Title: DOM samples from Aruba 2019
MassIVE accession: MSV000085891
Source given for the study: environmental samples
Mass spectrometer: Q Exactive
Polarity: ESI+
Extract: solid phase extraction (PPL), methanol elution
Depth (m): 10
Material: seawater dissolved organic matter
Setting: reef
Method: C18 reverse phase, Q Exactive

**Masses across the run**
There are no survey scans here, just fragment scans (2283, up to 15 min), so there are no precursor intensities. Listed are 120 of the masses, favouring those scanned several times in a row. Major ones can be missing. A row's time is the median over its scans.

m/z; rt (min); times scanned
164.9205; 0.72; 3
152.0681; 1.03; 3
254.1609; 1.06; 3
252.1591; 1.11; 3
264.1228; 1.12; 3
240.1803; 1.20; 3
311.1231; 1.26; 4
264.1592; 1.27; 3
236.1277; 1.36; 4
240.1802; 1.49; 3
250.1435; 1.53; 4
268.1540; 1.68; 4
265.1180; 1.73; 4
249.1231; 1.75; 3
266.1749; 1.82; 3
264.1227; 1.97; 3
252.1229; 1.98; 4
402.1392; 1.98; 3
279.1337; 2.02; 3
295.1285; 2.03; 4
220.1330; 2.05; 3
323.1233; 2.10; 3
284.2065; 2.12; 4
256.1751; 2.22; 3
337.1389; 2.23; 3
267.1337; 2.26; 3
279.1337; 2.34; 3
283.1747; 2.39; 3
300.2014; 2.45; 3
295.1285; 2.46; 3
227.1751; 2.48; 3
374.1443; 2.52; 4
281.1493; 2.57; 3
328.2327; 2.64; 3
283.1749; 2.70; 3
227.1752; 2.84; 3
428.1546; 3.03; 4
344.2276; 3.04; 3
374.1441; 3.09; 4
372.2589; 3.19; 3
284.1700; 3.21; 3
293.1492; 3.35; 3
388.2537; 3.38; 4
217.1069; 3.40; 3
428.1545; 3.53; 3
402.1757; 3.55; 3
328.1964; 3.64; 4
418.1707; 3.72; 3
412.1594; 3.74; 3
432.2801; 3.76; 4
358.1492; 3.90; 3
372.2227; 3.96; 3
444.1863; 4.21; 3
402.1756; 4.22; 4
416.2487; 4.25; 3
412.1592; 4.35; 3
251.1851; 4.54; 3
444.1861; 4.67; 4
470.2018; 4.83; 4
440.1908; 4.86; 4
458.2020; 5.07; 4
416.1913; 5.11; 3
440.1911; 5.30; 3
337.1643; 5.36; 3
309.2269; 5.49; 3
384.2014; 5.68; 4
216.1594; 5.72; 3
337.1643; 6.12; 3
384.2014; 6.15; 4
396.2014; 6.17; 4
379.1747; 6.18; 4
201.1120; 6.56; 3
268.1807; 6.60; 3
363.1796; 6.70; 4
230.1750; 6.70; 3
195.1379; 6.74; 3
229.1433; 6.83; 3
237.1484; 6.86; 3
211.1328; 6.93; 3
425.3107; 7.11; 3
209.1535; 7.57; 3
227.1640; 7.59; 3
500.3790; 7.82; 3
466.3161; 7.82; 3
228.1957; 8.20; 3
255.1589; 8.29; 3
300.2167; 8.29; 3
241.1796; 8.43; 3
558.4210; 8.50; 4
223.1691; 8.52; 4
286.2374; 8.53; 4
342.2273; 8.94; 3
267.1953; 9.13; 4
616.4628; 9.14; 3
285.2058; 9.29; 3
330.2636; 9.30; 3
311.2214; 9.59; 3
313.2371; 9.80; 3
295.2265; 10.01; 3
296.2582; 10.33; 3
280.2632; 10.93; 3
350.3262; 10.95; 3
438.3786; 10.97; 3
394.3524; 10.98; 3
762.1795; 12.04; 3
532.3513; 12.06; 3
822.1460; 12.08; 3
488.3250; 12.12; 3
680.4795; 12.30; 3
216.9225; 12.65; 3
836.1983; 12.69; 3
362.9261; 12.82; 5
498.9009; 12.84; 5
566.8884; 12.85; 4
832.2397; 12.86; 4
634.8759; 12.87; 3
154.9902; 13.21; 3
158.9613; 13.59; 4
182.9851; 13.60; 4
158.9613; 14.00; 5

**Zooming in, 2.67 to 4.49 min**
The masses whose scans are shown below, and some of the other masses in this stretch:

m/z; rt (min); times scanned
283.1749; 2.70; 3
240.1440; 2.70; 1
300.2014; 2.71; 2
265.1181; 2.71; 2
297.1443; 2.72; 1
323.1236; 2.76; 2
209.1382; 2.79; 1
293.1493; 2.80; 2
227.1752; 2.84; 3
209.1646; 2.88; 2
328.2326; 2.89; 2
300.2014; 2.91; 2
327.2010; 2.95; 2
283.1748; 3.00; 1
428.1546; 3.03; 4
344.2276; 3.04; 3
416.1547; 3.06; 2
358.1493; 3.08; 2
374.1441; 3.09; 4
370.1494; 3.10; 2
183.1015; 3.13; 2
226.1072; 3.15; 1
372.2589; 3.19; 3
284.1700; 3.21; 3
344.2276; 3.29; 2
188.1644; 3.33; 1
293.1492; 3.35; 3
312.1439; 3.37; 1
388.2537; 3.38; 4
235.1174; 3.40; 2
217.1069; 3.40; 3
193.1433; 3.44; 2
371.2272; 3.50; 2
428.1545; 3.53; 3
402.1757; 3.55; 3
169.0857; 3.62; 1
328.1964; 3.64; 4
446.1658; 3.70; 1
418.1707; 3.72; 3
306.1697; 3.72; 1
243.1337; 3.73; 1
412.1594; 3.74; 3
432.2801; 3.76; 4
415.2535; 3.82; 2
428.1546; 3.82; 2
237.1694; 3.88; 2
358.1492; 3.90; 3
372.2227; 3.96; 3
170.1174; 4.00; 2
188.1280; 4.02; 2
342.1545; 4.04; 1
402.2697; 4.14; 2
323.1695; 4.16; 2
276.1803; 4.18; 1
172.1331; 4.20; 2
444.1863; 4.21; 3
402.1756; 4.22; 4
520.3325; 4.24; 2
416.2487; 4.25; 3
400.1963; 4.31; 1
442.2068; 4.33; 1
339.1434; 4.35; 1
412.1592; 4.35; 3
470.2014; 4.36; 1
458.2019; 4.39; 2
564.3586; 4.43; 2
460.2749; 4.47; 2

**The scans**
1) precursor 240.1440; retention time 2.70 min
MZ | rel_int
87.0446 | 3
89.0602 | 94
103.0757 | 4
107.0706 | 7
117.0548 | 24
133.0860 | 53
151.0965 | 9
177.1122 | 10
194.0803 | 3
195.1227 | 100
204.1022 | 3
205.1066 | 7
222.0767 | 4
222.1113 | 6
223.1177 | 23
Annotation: Composition C9H22NO6+; not identified further. Confidence 1.00. Class: Carboxylic acids and derivatives.
Peaks:
  89.0602 C4H9O2+
  103.0757 C5H11O2+
  107.0706 C4H11O3+
  117.0548 C5H9O3+
  133.0860 C6H13O3+
  151.0965 C6H15O4+ (C3H7NO2 lost)
  177.1122 C8H17O4+ (CH5NO2 lost)
  195.1227 C8H19O5+ (CH3NO lost)
  205.1066 C9H17O5+ (H2O + NH3 lost)
  223.1177 C9H19O6+ (NH3 lost)

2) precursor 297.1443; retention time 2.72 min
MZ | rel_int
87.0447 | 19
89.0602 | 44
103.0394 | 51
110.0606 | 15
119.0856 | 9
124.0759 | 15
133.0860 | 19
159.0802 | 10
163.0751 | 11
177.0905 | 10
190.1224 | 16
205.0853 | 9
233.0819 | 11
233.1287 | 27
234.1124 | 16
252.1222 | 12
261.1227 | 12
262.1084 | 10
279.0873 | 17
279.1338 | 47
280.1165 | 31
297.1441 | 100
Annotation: Composition C14H21N2O5+; not identified further. Confidence 0.99.
Peaks:
  87.0447 C4H7O2+
  89.0602 C4H9O2+
  103.0394 C4H7O3+
  110.0606 C6H8NO+
  119.0856 C9H11+
  124.0759 C7H10NO+
  133.0860 C6H13O3+
  159.0802 C11H11O+
  163.0751 C10H11O2+
  177.0905 C11H13O2+
  190.1224 C12H16NO+
  205.0853 C12H13O3+ (C2H8N2O2 lost)
  233.0819 C13H13O4+
  233.1287 C13H17N2O2+ (CH2O2 + H2O lost)
  234.1124 C13H16NO3+ (CH5NO2 lost)
  262.1084 C14H16NO4+ (H2O + NH3 lost)
  279.1338 C14H19N2O4+ (H2O lost)
  297.1441 C14H21N2O5+ precursor

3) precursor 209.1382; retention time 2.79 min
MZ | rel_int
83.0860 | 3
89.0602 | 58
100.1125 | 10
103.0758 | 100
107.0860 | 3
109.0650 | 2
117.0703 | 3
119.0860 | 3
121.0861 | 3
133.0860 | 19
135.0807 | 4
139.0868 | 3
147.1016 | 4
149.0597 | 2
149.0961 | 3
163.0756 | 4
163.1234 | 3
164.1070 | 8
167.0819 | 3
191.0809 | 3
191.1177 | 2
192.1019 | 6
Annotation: C9H21O5+; most likely C9H20O5 as [M+H]+. No structure assigned. Confidence 0.99.
Peaks:
  89.0602 C4H9O2+
  103.0758 C5H11O2+
  133.0860 C6H13O3+ (C3H8O2 lost)
  147.1016 C7H15O3+ (C2H6O2 lost)
Structure candidates for C9H20O5 [M+H]+, most likely first:
  COCCOCCOCCOCCO (44%)
  other (56%)

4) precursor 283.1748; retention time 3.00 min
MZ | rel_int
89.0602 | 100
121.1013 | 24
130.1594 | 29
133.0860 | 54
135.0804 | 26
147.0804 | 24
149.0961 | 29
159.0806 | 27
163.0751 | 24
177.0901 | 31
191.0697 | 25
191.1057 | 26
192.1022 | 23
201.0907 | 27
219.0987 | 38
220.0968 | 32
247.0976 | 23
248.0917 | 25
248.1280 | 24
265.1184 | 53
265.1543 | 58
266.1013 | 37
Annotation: Fragments with one fitting formula: 133.0860 C6H13O3+, 130.1594 C8H20N+, 89.0602 C4H9O2+. Possible markers: 133.0860 (polyethylene glycol unit), 89.0602 (polyethylene glycol unit).

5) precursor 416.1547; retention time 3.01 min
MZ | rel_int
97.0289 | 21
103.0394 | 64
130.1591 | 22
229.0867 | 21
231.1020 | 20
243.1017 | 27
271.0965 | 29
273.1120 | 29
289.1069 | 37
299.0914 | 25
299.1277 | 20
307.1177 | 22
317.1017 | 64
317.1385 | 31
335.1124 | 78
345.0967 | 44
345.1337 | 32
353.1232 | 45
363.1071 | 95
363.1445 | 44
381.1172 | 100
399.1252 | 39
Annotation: Composition C18H26NO10+; not identified further. Confidence 1.00.
Peaks:
  97.0289 C5H5O2+
  103.0394 C4H7O3+
  231.1020 C14H15O3+
  243.1017 C15H15O3+
  271.0965 C16H15O4+
  273.1120 C16H17O4+
  289.1069 C16H17O5+
  299.0914 C17H15O5+
  307.1177 C16H19O6+
  317.1017 C17H17O6+
  335.1124 C17H19O7+
  345.0967 C18H17O7+
  353.1232 C17H21O8+ (CH5NO2 lost)
  363.1071 C18H19O8+ (2 H2O + NH3 lost)

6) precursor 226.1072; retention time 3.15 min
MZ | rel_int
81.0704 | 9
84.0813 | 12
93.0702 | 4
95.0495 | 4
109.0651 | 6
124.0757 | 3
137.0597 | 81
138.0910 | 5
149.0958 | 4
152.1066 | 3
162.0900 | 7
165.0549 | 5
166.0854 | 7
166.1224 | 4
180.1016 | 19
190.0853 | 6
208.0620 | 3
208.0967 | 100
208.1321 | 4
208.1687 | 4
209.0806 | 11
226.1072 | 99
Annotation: C11H16NO4+; most likely C11H15NO4 as [M+H]+. No structure assigned. Confidence 0.89.
Peaks:
  81.0704 C6H9+
  84.0813 C5H10N+
  109.0651 C7H9O+
  137.0597 C8H9O2+ (C3H7NO2 lost)
  138.0910 C8H12NO+ (C3H4O3 lost)
  165.0549 C9H9O3+ (C2H7NO lost)
  180.1016 C10H14NO2+ (CH2O2 lost)
  208.0967 C11H14NO3+ (H2O lost)
  209.0806 C11H13O4+ (NH3 lost)
  226.1072 C11H16NO4+ precursor

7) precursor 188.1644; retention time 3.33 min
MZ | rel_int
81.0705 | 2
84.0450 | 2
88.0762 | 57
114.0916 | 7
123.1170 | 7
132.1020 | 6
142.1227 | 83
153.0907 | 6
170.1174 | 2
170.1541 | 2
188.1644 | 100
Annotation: C10H22NO2+; most likely C10H21NO2 as [M+H]+. No structure assigned. Confidence 0.77.
Peaks:
  88.0762 C4H10NO+
  114.0916 C6H12NO+ (C4H10O lost)
  123.1170 C9H15+
  132.1020 C6H14NO2+ (C4H8 lost)
  142.1227 C8H16NO+ (C2H6O lost)
  188.1644 C10H22NO2+ precursor

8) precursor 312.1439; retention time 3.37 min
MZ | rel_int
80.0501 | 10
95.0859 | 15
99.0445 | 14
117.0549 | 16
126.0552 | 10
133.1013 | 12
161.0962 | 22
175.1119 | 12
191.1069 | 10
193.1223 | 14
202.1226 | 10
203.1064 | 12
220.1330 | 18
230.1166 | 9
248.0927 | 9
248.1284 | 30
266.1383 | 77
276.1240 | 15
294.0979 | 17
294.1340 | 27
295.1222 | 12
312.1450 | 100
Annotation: C15H22NO6+; most likely C15H21NO6 as [M+H]+. No structure assigned. Confidence 0.99.
Peaks:
  80.0501 C5H6N+
  95.0859 C7H11+
  99.0445 C5H7O2+
  117.0549 C5H9O3+
  126.0552 C6H8NO2+
  133.1013 C10H13+
  161.0962 C11H13O+
  175.1119 C12H15O+
  191.1069 C12H15O2+
  193.1223 C12H17O2+
  202.1226 C13H16NO+
  203.1064 C13H15O2+
  220.1330 C13H18NO2+ (C2H4O4 lost)
  248.0927 C13H14NO4+
  248.1284 C14H18NO3+ (CH2O2 + H2O lost)
  266.1383 C14H20NO4+ (CH2O2 lost)
  276.1240 C15H18NO4+ (2 H2O lost)
  294.1340 C15H20NO5+ (H2O lost)
  312.1450 C15H22NO6+ precursor
Structure candidates for C15H21NO6 [M+H]+, most likely first:
  Domoic acid, CC(=CC=CC(C)C(=O)O)C1CNC(C(=O)O)C1CC(=O)O (11%)
  other (89%)

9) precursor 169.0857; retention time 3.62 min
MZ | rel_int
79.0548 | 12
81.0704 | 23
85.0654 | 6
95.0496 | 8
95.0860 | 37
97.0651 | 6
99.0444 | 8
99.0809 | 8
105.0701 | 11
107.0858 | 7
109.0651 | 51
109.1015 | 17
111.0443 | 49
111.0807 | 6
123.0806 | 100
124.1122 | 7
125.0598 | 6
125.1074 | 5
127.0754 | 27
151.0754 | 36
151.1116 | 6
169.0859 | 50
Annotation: Composition C9H13O3+; not identified further. Confidence 1.00.
Peaks:
  79.0548 C6H7+ (C3H6O3 lost)
  81.0704 C6H9+ (C3H4O3 lost)
  85.0654 C5H9O+ (C4H4O2 lost)
  95.0496 C6H7O+ (C3H6O2 lost)
  95.0860 C7H11+ (C2H2O3 lost)
  97.0651 C6H9O+ (C3H4O2 lost)
  99.0444 C5H7O2+ (C4H6O lost)
  99.0809 C6H11O+ (C3H2O2 lost)
  105.0701 C8H9+ (CH2O2 + H2O lost)
  107.0858 C8H11+ (CH2O3 lost)
  109.0651 C7H9O+ (C2H4O2 lost)
  111.0443 C6H7O2+ (C3H6O lost)
  111.0807 C7H11O+ (C2H2O2 lost)
  123.0806 C8H11O+ (CH2O2 lost)
  125.0598 C7H9O2+ (C2H4O lost)
  127.0754 C7H11O2+ (C2H2O lost)
  151.0754 C9H11O2+ (H2O lost)
  169.0859 C9H13O3+ precursor
Structure candidates for C9H12O3 [M+H]+, most likely first:
  3-methyl-2-(3-oxobutyl)-2H-furan-5-one, CC(=O)CCC1OC(=O)C=C1C (16%)
  Epoxyoxophorone, CC1(C)CC(=O)C2OC2(C)C1=O (4%)
  2-(3-oxobutyl)cyclopentane-1,3-dione, CC(=O)CCC1C(=O)CCC1=O (3%)
  CC(=O)CCC1=C(C)COC1=O (in silico) (3%)
  other (74%)

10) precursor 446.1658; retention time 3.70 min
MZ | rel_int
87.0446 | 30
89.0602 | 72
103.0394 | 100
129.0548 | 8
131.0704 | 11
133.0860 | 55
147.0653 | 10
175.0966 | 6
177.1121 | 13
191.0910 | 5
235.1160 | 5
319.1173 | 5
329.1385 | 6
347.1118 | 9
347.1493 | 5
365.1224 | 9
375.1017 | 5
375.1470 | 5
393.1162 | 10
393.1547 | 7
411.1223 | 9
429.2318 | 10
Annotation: C19H28NO11+; most likely C19H24O11 as [M+NH4]+. No structure assigned. Confidence 0.90.
Peaks:
  87.0446 C4H7O2+
  89.0602 C4H9O2+
  103.0394 C4H7O3+
  129.0548 C6H9O3+
  131.0704 C6H11O3+
  133.0860 C6H13O3+
  147.0653 C6H11O4+
  175.0966 C8H15O4+
  177.1121 C8H17O4+
  191.0910 C8H15O5+
  319.1173 C17H19O6+
  365.1224 C18H21O8+

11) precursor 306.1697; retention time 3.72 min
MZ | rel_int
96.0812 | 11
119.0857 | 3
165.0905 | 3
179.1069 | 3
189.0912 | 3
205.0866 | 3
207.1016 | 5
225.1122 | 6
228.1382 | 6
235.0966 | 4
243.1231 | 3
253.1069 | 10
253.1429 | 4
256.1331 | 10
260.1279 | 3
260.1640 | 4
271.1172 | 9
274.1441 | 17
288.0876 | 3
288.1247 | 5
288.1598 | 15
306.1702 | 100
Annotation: C17H24NO4+; most likely C17H23NO4 as [M+H]+. No structure assigned. Confidence 0.86.
Peaks:
  96.0812 C6H10N+
  119.0857 C9H11+
  165.0905 C10H13O2+
  179.1069 C11H15O2+
  189.0912 C12H13O2+
  205.0866 C12H13O3+
  207.1016 C12H15O3+ (C5H9NO lost)
  225.1122 C12H17O4+ (C5H7N lost)
  228.1382 C15H18NO+ (C2H6O3 lost)
  235.0966 C13H15O4+ (C4H9N lost)
  253.1429 C14H21O4+ (C3H3N lost)
  256.1331 C16H18NO2+
  260.1279 C15H18NO3+ (C2H6O lost)
  260.1640 C16H22NO2+ (CH2O2 lost)
  274.1441 C16H20NO3+ (CH4O lost)
  288.1598 C17H22NO3+ (H2O lost)
  306.1702 C17H24NO4+ precursor

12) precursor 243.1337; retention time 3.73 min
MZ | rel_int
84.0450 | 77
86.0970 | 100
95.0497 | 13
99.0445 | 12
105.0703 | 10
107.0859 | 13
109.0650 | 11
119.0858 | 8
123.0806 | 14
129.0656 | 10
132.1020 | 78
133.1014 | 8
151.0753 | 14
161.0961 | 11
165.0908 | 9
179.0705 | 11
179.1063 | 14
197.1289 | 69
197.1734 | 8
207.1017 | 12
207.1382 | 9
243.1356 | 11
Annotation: C11H19N2O4+; most likely C11H18N2O4 as [M+H]+. No structure assigned. Confidence 0.89.
Peaks:
  84.0450 C4H6NO+
  86.0970 C5H12N+
  95.0497 C6H7O+
  99.0445 C5H7O2+
  105.0703 C8H9+
  107.0859 C8H11+
  109.0650 C7H9O+
  119.0858 C9H11+
  123.0806 C8H11O+
  129.0656 C5H9N2O2+
  132.1020 C6H14NO2+
  133.1014 C10H13+
  151.0753 C9H11O2+ (C2H8N2O2 lost)
  165.0908 C10H13O2+ (CH6N2O2 lost)
  179.0705 C10H11O3+
  197.1289 C10H17N2O2+ (CH2O2 lost)
  243.1356 C11H19N2O4+ precursor
Structure candidates for C11H18N2O4 [M+H]+, most likely first:
  Pyroglutamylleucine, CC(C)CC(NC(=O)C1CCC(=O)N1)C(=O)O (13%)
  CC(C)CC1NC(=O)C(CCC(=O)O)NC1=O (3%)
  other (84%)

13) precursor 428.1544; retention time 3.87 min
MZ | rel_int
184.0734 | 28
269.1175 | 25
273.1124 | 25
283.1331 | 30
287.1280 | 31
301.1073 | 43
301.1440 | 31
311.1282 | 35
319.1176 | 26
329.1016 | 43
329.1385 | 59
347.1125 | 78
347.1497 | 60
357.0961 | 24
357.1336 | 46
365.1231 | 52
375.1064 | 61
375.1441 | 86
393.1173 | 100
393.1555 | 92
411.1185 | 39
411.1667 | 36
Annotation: Composition C19H26NO10+; not identified further. Confidence 0.99.
Peaks:
  269.1175 C17H17O3+
  273.1124 C16H17O4+
  283.1331 C18H19O3+
  287.1280 C17H19O4+
  301.1073 C17H17O5+
  301.1440 C18H21O4+
  319.1176 C17H19O6+
  329.1016 C18H17O6+
  347.1125 C18H19O7+
  365.1231 C18H21O8+ (CH5NO2 lost)
  393.1173 C19H21O9+ (H2O + NH3 lost)

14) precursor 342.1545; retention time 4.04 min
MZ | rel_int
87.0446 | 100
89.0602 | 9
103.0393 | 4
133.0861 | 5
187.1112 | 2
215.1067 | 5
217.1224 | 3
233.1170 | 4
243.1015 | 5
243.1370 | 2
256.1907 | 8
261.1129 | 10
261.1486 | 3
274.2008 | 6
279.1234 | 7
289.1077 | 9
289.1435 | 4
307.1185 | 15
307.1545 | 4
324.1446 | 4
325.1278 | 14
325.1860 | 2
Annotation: Composition C16H24NO7+; not identified further. Confidence 1.00.
Peaks:
  87.0446 C4H7O2+
  89.0602 C4H9O2+
  103.0393 C4H7O3+
  133.0861 C6H13O3+
  215.1067 C14H15O2+
  233.1170 C14H17O3+
  243.1015 C15H15O3+
  261.1129 C15H17O4+
  279.1234 C15H19O5+ (CH5NO2 lost)
  289.1077 C16H17O5+ (2 H2O + NH3 lost)
  307.1185 C16H19O6+ (H2O + NH3 lost)
  325.1278 C16H21O7+ (NH3 lost)

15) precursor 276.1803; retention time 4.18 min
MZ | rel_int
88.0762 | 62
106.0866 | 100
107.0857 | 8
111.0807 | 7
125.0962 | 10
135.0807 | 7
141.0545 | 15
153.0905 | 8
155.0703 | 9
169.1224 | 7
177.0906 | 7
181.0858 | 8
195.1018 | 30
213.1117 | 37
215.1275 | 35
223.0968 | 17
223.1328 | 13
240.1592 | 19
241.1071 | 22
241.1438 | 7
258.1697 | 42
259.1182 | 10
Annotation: C13H26NO5+; most likely C13H25NO5 as [M+H]+. No structure assigned. Confidence 0.94.
Peaks:
  88.0762 C4H10NO+
  106.0866 C4H12NO2+
  107.0857 C8H11+
  111.0807 C7H11O+
  125.0962 C8H13O+
  135.0807 C9H11O+
  141.0545 C7H9O3+
  169.1224 C10H17O2+
  177.0906 C11H13O2+
  181.0858 C10H13O3+
  195.1018 C11H15O3+
  213.1117 C11H17O4+
  215.1275 C11H19O4+ (C2H7NO lost)
  223.1328 C13H19O3+ (2 H2O + NH3 lost)
  240.1592 C13H22NO3+ (2 H2O lost)
  241.1438 C13H21O4+ (H2O + NH3 lost)
  258.1697 C13H24NO4+ (H2O lost)

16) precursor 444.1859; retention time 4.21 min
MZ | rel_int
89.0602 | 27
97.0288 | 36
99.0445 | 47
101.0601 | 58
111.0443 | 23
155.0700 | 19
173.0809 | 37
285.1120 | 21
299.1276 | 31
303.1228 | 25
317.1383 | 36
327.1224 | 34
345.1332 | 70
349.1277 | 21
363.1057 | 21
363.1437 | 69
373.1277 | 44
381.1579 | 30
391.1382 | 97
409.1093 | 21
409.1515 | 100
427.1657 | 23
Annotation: C20H30NO10+; most likely C20H26O10 as [M+NH4]+. No structure assigned. Confidence 0.94.
Peaks:
  89.0602 C4H9O2+
  97.0288 C5H5O2+
  99.0445 C5H7O2+
  101.0601 C5H9O2+
  111.0443 C6H7O2+
  155.0700 C8H11O3+
  173.0809 C8H13O4+
  285.1120 C17H17O4+
  299.1276 C18H19O4+
  303.1228 C17H19O5+
  317.1383 C18H21O5+
  327.1224 C19H19O5+
  345.1332 C19H21O6+
  349.1277 C18H21O7+
  363.1437 C19H23O7+
  373.1277 C20H21O7+
  391.1382 C20H23O8+ (2 H2O + NH3 lost)

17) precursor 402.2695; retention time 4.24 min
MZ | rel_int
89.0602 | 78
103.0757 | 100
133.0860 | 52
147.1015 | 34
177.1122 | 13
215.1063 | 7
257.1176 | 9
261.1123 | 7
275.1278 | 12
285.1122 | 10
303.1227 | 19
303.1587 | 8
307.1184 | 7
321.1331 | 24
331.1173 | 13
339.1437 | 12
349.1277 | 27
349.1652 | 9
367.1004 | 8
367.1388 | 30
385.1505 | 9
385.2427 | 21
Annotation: [M+NH4]+ of C17H36O9; a weak lead is COCCOCCOCCOCCOCCOCCOCCOCCO or something close to it. Confidence 0.52.
Peaks:
  89.0602 C4H9O2+
  103.0757 C5H11O2+
  133.0860 C6H13O3+
  147.1015 C7H15O3+
  177.1122 C8H17O4+
  215.1063 C14H15O2+
  385.2427 C17H37O9+ (NH3 lost)
Structure candidates for C17H36O9 [M+NH4]+, most likely first:
  COCCOCCOCCOCCOCCOCCOCCOCCO (35%)
  other (65%)

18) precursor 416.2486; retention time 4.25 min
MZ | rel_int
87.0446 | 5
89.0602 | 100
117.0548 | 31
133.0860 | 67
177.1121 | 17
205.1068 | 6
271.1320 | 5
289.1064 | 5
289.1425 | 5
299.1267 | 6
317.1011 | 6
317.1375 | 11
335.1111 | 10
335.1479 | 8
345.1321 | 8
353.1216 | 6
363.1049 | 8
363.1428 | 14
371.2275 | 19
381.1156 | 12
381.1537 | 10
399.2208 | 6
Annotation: [M+NH4]+ of C17H34O10; a weak lead is COC(=O)COCCOCCOCCOCCOCCOCCOCCO or something close to it. Confidence 0.52.
Peaks:
  87.0446 C4H7O2+
  89.0602 C4H9O2+
  117.0548 C5H9O3+
  133.0860 C6H13O3+
  177.1121 C8H17O4+
  205.1068 C9H17O5+
  371.2275 C16H35O9+ (CH3NO lost)
Structure candidates for C17H34O10 [M+NH4]+, most likely first:
  COC(=O)COCCOCCOCCOCCOCCOCCOCCO (38%)
  other (62%)

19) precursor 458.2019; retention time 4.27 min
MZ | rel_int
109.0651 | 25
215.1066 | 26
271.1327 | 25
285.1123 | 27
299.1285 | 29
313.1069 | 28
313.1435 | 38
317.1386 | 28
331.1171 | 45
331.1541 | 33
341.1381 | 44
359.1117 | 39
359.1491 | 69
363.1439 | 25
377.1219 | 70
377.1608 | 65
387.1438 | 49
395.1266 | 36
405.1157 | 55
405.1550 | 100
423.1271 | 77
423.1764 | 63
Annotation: C21H32NO10+; most likely C21H28O10 as [M+NH4]+. No structure assigned. Confidence 0.94.
Peaks:
  109.0651 C7H9O+
  215.1066 C14H15O2+
  299.1285 C18H19O4+
  313.1069 C18H17O5+
  313.1435 C19H21O4+
  317.1386 C18H21O5+
  331.1171 C18H19O6+
  331.1541 C19H23O5+
  341.1381 C20H21O5+
  359.1491 C20H23O6+
  363.1439 C19H23O7+
  377.1608 C20H25O7+
  387.1438 C21H23O7+
  405.1550 C21H25O8+ (2 H2O + NH3 lost)

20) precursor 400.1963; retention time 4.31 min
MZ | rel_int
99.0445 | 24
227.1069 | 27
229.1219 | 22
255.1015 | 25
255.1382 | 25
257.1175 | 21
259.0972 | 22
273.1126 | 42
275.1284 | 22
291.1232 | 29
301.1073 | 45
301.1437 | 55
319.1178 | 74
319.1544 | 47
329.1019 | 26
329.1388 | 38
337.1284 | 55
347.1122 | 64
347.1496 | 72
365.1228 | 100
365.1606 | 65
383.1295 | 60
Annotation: C19H30NO8+; most likely C19H26O8 as [M+NH4]+. No structure assigned. Confidence 0.94.
Peaks:
  99.0445 C5H7O2+
  255.1015 C16H15O3+
  255.1382 C17H19O2+
  257.1175 C16H17O3+
  273.1126 C16H17O4+
  275.1284 C16H19O4+
  291.1232 C16H19O5+
  301.1073 C17H17O5+
  301.1437 C18H21O4+
  319.1178 C17H19O6+
  319.1544 C18H23O5+
  329.1388 C19H21O5+
  337.1284 C17H21O7+
  347.1496 C19H23O6+ (2 H2O + NH3 lost)
  365.1606 C19H25O7+ (H2O + NH3 lost)

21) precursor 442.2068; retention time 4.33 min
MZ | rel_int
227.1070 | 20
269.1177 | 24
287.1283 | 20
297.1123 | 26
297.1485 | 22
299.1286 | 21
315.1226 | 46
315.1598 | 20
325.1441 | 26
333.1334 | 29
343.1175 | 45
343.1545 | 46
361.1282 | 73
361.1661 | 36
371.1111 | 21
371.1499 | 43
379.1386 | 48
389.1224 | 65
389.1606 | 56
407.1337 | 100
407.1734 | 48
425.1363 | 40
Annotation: C21H32NO9+; most likely C21H28O9 as [M+NH4]+. No structure assigned. Confidence 0.90.
Peaks:
  227.1070 C15H15O2+
  297.1123 C18H17O4+
  297.1485 C19H21O3+
  299.1286 C18H19O4+
  315.1226 C18H19O5+
  315.1598 C19H23O4+
  325.1441 C20H21O4+
  333.1334 C18H21O6+
  343.1175 C19H19O6+
  343.1545 C20H23O5+
  361.1282 C19H21O7+
  361.1661 C20H25O6+
  371.1499 C21H23O6+
  379.1386 C19H23O8+
  389.1606 C21H25O7+ (2 H2O + NH3 lost)

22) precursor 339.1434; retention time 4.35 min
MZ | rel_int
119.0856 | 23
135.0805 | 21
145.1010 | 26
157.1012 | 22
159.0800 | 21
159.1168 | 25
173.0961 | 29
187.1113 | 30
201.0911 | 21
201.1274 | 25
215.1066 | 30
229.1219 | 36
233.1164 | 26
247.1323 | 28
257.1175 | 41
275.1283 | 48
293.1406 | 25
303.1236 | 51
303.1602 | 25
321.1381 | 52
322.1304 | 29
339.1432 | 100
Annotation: C17H23O7+; most likely C17H22O7 as [M+H]+. No structure assigned. Confidence 0.93.
Peaks:
  119.0856 C9H11+
  135.0805 C9H11O+
  145.1010 C11H13+
  157.1012 C12H13+
  159.0800 C11H11O+
  159.1168 C12H15+
  173.0961 C12H13O+
  187.1113 C13H15O+
  201.0911 C13H13O2+
  201.1274 C14H17O+
  215.1066 C14H15O2+
  229.1219 C15H17O2+
  247.1323 C15H19O3+ (C2H4O4 lost)
  257.1175 C16H17O3+
  275.1283 C16H19O4+ (CH2O2 + H2O lost)
  303.1236 C17H19O5+ (2 H2O lost)
  339.1432 C17H23O7+ precursor

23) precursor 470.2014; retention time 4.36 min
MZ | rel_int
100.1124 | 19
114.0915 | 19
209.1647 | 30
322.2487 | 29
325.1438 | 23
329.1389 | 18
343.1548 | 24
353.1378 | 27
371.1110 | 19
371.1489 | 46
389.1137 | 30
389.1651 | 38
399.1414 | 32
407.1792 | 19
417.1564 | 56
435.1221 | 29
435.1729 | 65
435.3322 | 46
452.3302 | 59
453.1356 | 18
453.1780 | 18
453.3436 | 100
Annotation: C22H32NO10+; most likely C22H28O10 as [M+NH4]+. No structure assigned.

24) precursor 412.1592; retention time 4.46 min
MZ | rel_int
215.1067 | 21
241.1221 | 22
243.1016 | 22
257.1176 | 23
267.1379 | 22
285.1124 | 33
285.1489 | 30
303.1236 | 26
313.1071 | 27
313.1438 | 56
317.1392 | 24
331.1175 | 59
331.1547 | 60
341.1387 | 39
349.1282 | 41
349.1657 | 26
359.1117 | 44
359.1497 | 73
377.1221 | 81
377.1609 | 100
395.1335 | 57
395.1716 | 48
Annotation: C19H26NO9+; most likely C19H22O9 as [M+NH4]+. No structure assigned. Confidence 0.90.
Peaks:
  215.1067 C14H15O2+
  241.1221 C16H17O2+
  243.1016 C15H15O3+
  257.1176 C16H17O3+
  267.1379 C18H19O2+
  285.1124 C17H17O4+
  285.1489 C18H21O3+
  303.1236 C17H19O5+
  313.1071 C18H17O5+
  317.1392 C18H21O5+ (CH5NO4 lost)
  331.1175 C18H19O6+
  349.1282 C18H21O7+ (CH5NO2 lost)
  395.1335 C19H23O9+ (NH3 lost)

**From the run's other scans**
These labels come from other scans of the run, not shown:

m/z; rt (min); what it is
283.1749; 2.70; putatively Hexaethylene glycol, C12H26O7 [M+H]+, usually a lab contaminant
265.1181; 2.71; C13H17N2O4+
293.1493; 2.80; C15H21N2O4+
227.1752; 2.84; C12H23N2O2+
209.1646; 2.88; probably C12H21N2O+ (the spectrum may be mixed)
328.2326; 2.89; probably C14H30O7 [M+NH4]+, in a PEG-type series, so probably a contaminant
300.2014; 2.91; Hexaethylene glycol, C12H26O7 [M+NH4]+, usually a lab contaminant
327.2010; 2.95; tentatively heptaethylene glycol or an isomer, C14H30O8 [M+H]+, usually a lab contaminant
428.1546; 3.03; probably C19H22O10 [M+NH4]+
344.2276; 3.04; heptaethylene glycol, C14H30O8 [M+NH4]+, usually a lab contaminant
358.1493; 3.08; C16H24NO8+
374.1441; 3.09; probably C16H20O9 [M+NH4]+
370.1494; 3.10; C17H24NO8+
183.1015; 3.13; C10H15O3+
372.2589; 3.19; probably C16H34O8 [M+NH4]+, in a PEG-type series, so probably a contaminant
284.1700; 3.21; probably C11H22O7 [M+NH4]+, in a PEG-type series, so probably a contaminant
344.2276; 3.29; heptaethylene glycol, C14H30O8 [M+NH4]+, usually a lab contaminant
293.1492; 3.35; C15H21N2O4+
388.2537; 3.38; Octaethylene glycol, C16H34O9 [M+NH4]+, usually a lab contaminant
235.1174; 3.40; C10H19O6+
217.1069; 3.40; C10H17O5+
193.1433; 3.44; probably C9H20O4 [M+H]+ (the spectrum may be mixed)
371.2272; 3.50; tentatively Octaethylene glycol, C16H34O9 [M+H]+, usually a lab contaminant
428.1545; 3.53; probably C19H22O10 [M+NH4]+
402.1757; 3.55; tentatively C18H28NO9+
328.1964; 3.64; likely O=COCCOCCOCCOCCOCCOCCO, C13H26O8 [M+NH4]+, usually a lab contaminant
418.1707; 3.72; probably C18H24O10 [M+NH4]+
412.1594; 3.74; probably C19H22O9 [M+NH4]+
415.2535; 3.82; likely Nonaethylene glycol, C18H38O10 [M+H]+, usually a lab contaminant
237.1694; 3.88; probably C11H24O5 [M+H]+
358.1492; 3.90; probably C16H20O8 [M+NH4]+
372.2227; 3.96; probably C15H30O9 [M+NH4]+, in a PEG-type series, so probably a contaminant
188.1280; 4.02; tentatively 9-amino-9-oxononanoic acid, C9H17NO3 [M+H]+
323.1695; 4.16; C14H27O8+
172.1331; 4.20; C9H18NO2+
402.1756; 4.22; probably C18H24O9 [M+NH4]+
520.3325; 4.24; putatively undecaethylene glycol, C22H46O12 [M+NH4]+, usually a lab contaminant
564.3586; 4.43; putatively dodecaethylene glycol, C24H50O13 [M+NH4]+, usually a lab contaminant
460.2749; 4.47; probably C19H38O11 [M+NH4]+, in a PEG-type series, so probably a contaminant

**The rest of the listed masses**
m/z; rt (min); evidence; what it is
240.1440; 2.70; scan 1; C9H22NO6+, in a PEG-type series, so probably a contaminant
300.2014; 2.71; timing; probably [M+NH4]+ of the molecule that gives 283.1749 (putatively Hexaethylene glycol), usually a lab contaminant
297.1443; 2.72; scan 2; C14H21N2O5+
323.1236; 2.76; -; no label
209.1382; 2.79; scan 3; probably C9H20O5 [M+H]+
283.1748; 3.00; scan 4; no label
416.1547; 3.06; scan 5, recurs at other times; C18H26NO10+ (perhaps background, or a peak's tail)
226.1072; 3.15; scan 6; probably C11H15NO4 [M+H]+
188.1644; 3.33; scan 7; probably C10H21NO2 [M+H]+
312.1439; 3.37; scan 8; probably C15H21NO6 [M+H]+
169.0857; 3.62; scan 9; C9H13O3+
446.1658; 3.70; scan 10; probably C19H24O11 [M+NH4]+
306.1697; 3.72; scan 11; probably C17H23NO4 [M+H]+
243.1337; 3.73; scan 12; probably C11H18N2O4 [M+H]+
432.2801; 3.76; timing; probably [M+NH4]+ of the molecule that gives 415.2535 (likely Nonaethylene glycol), usually a lab contaminant
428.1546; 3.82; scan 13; C19H26NO10+
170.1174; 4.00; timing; probably [M+H-H2O]+ of the molecule that gives 188.1280 (tentatively 9-amino-9-oxononanoic acid)
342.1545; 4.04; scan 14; C16H24NO7+
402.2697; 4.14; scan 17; tentatively COCCOCCOCCOCCOCCOCCOCCOCCO or an isomer, C17H36O9 [M+NH4]+, usually a lab contaminant
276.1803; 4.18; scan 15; probably C13H25NO5 [M+H]+
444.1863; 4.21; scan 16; probably C20H26O10 [M+NH4]+
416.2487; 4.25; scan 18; tentatively COC(=O)COCCOCCOCCOCCOCCOCCOCCO or an isomer, C17H34O10 [M+NH4]+, usually a lab contaminant
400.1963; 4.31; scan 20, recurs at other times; probably C19H26O8 [M+NH4]+ (perhaps background, or a peak's tail)
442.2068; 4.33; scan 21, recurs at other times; probably C21H28O9 [M+NH4]+ (perhaps background, or a peak's tail)
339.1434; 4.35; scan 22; probably C17H22O7 [M+H]+
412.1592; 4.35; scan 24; probably C19H22O9 [M+NH4]+
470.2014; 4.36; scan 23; probably C22H28O10 [M+NH4]+
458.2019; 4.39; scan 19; probably C21H28O10 [M+NH4]+

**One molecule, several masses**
- At 2.70 min, 2 masses probably come from one molecule, putatively Hexaethylene glycol (C12H26O7), usually a lab contaminant: 283.1749 [M+H]+ and 300.2014 [M+NH4]+.
- At 3.82 min, 2 masses probably come from one molecule, likely Nonaethylene glycol (C18H38O10), usually a lab contaminant: 415.2535 [M+H]+ and 432.2801 [M+NH4]+.
- At 4.02 min, 2 masses probably come from one molecule, tentatively 9-amino-9-oxononanoic acid (C9H17NO3): 188.1280 [M+H]+ and 170.1174 [M+H-H2O]+.